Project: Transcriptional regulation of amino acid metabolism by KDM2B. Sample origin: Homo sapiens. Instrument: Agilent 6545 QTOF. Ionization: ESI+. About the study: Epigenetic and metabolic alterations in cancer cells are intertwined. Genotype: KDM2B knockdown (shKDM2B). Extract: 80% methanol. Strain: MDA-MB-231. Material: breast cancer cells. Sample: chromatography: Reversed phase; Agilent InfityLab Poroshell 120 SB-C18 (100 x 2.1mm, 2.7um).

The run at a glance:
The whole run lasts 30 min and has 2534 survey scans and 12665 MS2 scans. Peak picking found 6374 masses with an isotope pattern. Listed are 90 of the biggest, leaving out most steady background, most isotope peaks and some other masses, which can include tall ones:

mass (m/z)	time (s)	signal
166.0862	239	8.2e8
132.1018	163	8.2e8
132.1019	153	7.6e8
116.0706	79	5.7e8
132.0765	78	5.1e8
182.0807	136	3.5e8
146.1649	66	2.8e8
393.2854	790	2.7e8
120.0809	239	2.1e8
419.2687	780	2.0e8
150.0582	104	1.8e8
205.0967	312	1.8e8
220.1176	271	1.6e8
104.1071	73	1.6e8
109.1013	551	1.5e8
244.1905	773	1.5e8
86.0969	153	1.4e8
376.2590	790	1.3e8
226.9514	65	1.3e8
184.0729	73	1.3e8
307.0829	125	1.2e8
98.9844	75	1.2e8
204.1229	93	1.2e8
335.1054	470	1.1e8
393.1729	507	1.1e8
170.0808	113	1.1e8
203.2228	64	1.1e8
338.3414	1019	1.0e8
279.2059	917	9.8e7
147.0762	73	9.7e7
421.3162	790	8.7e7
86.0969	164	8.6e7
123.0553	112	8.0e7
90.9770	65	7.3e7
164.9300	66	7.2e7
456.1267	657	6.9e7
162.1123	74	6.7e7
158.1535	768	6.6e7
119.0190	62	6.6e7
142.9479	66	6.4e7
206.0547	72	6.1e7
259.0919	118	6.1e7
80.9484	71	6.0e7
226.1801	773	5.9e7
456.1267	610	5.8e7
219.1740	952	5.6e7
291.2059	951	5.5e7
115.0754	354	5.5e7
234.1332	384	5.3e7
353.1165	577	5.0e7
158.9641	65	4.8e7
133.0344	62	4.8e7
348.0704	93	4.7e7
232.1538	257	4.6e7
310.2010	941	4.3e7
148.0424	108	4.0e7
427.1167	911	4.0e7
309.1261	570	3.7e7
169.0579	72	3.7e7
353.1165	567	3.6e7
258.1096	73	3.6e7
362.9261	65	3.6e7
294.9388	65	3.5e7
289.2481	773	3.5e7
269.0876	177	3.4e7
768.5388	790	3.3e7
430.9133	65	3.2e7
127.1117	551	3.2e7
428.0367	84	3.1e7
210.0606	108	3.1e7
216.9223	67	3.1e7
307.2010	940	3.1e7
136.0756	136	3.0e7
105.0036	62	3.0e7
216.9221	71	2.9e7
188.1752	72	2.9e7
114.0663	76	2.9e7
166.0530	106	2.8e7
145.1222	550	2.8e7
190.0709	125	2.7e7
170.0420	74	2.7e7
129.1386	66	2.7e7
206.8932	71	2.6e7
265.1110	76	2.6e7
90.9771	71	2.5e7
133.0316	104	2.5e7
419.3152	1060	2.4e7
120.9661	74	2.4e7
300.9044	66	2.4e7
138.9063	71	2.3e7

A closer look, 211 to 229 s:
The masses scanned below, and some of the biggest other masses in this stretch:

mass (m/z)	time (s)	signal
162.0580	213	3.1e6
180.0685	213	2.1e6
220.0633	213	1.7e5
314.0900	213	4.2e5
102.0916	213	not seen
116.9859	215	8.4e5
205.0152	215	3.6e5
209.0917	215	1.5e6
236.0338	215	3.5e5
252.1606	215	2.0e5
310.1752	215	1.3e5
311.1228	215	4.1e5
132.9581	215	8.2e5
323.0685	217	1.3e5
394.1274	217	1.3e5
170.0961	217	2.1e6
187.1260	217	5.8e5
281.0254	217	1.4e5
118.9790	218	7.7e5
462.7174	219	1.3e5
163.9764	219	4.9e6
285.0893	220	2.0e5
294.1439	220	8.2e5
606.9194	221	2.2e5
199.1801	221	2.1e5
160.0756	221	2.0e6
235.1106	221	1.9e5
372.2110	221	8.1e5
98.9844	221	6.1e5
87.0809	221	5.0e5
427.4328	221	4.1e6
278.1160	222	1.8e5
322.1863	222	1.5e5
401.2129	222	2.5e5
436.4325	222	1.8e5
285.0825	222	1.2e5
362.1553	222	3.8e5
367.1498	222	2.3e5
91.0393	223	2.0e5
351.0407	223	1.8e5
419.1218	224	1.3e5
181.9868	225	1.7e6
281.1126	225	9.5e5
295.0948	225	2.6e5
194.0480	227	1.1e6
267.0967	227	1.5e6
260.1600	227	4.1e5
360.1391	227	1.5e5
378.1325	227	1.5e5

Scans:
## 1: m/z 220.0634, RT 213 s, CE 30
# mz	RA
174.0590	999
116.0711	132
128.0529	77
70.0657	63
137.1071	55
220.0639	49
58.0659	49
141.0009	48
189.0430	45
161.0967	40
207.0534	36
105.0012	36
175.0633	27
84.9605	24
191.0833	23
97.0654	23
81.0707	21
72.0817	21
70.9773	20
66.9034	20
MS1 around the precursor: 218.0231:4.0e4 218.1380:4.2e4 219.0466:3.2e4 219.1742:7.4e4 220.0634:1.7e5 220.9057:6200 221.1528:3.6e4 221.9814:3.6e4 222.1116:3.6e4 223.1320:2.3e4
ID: C8H14NO4S+; most likely C8H13NO4S as [M+H]+. No structure assigned. Estimated probability 0.95.
Peaks:
  m/z 220.0639 precursor
  m/z 174.0590 C7H12NO2S+
  m/z 141.0009 C6H5O2S+
  m/z 128.0529 C6H10NS+
  m/z 116.0711 C5H10NO2+
  m/z 70.0657 C4H8N+
  m/z 58.0659 C3H8N+
Ranked candidates for C8H13NO4S [M+H]+:
  CC1(C)SCC(C(=O)O)NC1C(=O)O (in silico) (12%)
  CCC(C(=O)O)C1NC(C(=O)O)CS1 (in silico) (3%)
  none of these (85%)

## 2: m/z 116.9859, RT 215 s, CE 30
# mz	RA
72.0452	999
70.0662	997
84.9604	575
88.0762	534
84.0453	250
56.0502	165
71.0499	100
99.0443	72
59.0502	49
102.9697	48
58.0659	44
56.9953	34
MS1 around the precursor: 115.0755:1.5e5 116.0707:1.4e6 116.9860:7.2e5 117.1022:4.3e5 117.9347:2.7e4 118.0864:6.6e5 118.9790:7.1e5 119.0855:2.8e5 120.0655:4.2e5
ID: Neutral losses: CH4O to 84.9604.

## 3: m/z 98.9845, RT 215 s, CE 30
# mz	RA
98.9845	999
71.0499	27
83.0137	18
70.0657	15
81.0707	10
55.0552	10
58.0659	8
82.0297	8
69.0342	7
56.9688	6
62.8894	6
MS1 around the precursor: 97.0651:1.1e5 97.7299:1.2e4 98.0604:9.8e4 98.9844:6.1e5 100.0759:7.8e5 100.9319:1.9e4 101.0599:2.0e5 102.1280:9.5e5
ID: No annotation.

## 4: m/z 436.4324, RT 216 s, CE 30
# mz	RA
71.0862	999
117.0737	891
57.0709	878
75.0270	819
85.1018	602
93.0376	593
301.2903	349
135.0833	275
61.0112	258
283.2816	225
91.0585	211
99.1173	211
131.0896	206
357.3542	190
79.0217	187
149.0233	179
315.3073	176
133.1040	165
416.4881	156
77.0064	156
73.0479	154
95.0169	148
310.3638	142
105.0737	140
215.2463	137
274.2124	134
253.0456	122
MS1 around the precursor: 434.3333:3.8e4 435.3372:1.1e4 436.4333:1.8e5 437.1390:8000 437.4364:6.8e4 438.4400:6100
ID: Fragments with one fitting formula: 99.1173 C7H15+, 85.1018 C6H13+, 71.0862 C5H11+.

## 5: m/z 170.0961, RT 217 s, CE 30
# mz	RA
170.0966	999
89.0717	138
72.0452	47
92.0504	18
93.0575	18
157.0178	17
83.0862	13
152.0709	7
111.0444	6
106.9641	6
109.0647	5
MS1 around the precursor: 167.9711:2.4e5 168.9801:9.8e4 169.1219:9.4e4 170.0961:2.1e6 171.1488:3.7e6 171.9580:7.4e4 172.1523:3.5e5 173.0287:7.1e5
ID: Ion formula C12H12N+; adduct and structure open.

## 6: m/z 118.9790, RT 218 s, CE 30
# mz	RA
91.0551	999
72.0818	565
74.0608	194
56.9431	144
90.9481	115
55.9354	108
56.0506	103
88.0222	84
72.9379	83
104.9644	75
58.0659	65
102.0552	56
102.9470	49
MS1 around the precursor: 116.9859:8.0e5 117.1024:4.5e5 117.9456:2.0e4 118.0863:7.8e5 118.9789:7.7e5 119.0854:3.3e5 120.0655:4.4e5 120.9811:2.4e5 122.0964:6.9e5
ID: Likely inorganic or metal-containing ion. This scan alone may not settle the call. Estimated probability 0.78.

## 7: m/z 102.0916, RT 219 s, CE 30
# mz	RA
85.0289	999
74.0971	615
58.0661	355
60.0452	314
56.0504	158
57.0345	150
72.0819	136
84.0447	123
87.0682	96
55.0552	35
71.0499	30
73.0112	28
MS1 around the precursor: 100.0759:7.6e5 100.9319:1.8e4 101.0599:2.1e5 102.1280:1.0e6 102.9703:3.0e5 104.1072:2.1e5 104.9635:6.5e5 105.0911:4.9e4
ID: Ion formula C5H12NO+; adduct and structure open. Estimated probability 0.93.
Peaks:
  m/z 74.0971 C4H12N+
  m/z 72.0819 C4H10N+
  m/z 60.0452 C2H6NO+
  m/z 58.0661 C3H8N+
  m/z 57.0345 C3H5O+
  m/z 56.0504 C3H6N+

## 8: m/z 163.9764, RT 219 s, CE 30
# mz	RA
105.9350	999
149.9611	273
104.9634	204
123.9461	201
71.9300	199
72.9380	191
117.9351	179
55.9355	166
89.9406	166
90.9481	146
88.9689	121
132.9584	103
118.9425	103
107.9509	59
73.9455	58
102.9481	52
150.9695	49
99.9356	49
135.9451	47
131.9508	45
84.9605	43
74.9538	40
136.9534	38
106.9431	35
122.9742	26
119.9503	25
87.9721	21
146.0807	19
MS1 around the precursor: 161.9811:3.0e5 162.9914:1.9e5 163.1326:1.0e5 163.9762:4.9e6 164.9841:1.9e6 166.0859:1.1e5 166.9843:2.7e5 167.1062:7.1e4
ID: Likely inorganic or metal-containing ion. Estimated probability 0.80.

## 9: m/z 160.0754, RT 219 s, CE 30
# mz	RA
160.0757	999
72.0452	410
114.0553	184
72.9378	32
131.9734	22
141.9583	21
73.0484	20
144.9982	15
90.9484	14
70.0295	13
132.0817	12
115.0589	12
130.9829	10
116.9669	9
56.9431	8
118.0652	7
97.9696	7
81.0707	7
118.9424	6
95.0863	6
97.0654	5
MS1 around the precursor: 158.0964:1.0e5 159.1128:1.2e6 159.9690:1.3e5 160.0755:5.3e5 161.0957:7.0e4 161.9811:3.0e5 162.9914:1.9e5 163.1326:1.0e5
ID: Tentative composition C10H10NO+. Estimated probability 0.51.
Peaks:
  m/z 160.0757 precursor
  m/z 72.0452 C3H6NO+

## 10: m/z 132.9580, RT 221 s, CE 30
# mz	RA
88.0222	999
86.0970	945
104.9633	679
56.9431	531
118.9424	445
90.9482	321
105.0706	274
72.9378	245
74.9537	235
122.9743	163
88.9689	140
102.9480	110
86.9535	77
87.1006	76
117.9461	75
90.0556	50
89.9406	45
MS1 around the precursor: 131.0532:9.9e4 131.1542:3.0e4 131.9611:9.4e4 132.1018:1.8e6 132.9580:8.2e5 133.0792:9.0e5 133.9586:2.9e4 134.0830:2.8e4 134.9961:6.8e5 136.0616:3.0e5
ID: Likely inorganic or metal-containing ion. Estimated probability 0.80. The spectrum may be mixed.

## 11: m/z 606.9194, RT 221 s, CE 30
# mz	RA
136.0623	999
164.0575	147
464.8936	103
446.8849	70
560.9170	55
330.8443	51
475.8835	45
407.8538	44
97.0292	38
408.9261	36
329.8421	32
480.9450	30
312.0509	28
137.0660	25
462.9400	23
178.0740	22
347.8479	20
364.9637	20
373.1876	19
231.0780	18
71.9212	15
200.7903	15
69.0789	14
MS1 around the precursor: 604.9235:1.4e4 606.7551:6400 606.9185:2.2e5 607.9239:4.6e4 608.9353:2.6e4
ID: Fragments with one fitting formula: 164.0575 C6H6N5O+, 136.0623 C5H6N5+.

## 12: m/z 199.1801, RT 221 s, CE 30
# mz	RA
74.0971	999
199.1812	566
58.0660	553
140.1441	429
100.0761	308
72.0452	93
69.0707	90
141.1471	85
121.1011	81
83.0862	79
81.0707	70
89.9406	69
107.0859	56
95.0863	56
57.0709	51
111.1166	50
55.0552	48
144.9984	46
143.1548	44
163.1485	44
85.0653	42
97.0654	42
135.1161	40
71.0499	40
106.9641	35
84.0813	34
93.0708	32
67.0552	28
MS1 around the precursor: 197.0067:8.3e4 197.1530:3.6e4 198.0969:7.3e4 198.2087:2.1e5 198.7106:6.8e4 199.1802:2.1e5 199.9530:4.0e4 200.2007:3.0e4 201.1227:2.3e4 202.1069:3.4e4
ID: Tentative composition C11H23N2O+. Estimated probability 0.82.
Peaks:
  m/z 199.1812 precursor
  m/z 143.1548 C8H19N2+
  m/z 140.1441 C9H18N+
  m/z 121.1011 C9H13+
  m/z 111.1166 C8H15+
  m/z 107.0859 C8H11+
  m/z 100.0761 C5H10NO+
  m/z 97.0654 C6H9O+
  m/z 95.0863 C7H11+
  m/z 85.0653 C5H9O+
  m/z 83.0862 C6H11+
  m/z 81.0707 C6H9+
  m/z 74.0971 C4H12N+
  m/z 72.0452 C3H6NO+
  m/z 69.0707 C5H9+
  m/z 58.0660 C3H8N+
  m/z 57.0709 C4H9+
  m/z 55.0552 C4H7+

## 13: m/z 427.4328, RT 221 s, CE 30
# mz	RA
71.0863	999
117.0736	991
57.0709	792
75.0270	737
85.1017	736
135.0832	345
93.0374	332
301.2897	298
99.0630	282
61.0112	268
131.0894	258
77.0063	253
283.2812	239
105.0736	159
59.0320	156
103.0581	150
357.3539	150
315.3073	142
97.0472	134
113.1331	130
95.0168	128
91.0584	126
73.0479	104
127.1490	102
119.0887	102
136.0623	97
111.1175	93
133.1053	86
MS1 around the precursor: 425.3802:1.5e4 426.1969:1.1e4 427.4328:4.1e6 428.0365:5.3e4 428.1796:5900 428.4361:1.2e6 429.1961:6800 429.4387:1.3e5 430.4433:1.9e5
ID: Fragments with one fitting formula: 136.0623 C5H6N5+, 127.1490 C9H19+, 113.1331 C8H17+, 111.1175 C8H15+, 85.1017 C6H13+, 71.0863 C5H11+.

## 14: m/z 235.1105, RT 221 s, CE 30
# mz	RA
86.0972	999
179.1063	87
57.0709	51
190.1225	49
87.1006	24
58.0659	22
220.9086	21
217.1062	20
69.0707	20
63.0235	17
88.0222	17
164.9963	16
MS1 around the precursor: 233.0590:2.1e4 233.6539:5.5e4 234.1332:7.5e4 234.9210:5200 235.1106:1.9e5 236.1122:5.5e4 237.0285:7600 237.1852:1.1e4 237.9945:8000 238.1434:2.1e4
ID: Fragments with one fitting formula: 86.0972 C5H12N+.

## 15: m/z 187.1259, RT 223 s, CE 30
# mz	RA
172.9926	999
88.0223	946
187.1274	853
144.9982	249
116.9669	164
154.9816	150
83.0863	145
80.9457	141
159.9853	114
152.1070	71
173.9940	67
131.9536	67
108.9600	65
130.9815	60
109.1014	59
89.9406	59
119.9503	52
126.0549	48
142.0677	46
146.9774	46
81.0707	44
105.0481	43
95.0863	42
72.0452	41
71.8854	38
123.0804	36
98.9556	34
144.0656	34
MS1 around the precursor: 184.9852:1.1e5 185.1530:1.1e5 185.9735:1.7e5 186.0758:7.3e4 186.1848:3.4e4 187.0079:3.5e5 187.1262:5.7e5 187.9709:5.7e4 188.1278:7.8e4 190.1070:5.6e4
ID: C9H19N2S+; most likely C9H18N2S as [M+H]+. No structure assigned.

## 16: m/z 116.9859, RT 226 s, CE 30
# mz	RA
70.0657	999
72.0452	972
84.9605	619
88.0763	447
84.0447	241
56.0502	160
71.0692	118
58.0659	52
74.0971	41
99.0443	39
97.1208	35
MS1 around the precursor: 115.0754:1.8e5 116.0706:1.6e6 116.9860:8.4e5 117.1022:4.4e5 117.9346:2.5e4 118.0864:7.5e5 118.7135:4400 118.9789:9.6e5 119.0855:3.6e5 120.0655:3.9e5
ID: Neutral losses: CH4O to 84.9605.

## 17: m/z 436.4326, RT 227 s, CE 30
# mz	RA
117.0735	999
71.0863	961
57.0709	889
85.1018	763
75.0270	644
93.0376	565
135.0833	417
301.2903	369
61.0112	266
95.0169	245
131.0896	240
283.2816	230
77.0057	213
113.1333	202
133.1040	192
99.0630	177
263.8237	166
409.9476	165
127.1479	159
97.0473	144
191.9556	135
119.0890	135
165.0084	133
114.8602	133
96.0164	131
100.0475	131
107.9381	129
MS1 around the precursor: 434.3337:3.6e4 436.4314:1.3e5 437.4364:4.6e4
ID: Fragments with one fitting formula: 113.1333 C8H17+, 85.1018 C6H13+, 71.0863 C5H11+.

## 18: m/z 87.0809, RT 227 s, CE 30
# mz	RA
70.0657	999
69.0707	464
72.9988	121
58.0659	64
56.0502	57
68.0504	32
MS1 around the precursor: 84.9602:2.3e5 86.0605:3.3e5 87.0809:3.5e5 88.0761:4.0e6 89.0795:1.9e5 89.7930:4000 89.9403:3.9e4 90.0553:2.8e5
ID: Neutral losses: H2O to 69.0707. Fragments with one fitting formula: 56.0502 C3H6N+.

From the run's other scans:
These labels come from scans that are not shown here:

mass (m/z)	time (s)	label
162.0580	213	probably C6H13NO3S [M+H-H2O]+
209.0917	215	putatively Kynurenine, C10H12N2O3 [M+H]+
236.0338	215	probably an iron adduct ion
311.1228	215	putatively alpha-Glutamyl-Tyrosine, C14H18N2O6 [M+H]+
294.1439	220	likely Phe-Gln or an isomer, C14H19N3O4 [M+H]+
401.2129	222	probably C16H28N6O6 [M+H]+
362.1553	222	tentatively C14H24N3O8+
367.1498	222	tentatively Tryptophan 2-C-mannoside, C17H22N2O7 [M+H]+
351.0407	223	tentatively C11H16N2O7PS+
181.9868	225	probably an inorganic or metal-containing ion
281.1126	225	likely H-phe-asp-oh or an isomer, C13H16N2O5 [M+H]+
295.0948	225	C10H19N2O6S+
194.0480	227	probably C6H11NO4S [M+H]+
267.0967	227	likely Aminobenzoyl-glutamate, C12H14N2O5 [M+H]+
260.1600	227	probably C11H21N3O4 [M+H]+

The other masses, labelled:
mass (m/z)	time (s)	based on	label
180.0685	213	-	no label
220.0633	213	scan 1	probably C8H13NO4S [M+H]+
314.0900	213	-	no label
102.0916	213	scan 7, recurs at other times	C5H12NO+ (not in the survey scan, so doubtful) (perhaps background, or a peak's tail)
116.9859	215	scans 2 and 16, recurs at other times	no label (perhaps background, or a peak's tail)
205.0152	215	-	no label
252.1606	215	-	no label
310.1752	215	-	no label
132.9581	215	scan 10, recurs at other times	probably an inorganic or metal-containing ion (perhaps background, or a peak's tail)
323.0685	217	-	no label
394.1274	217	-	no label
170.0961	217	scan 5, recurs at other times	probably C12H12N+ (perhaps background, or a peak's tail)
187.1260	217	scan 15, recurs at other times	probably C9H18N2S [M+H]+ (perhaps background, or a peak's tail)
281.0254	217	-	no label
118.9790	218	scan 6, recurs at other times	probably an inorganic or metal-containing ion (perhaps background, or a peak's tail)
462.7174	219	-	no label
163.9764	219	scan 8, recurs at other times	probably an inorganic or metal-containing ion (perhaps background, or a peak's tail)
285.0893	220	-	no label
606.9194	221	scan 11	no label
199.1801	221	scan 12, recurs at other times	tentatively C11H23N2O+ (perhaps background, or a peak's tail)
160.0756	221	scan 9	tentatively C10H10NO+
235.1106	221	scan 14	no label
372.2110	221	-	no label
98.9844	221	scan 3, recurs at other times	no label (perhaps background, or a peak's tail)
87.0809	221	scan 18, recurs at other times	no label (perhaps background, or a peak's tail)
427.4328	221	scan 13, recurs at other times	no label (perhaps background, or a peak's tail)
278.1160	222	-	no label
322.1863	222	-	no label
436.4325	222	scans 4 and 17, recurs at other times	no label (perhaps background, or a peak's tail)
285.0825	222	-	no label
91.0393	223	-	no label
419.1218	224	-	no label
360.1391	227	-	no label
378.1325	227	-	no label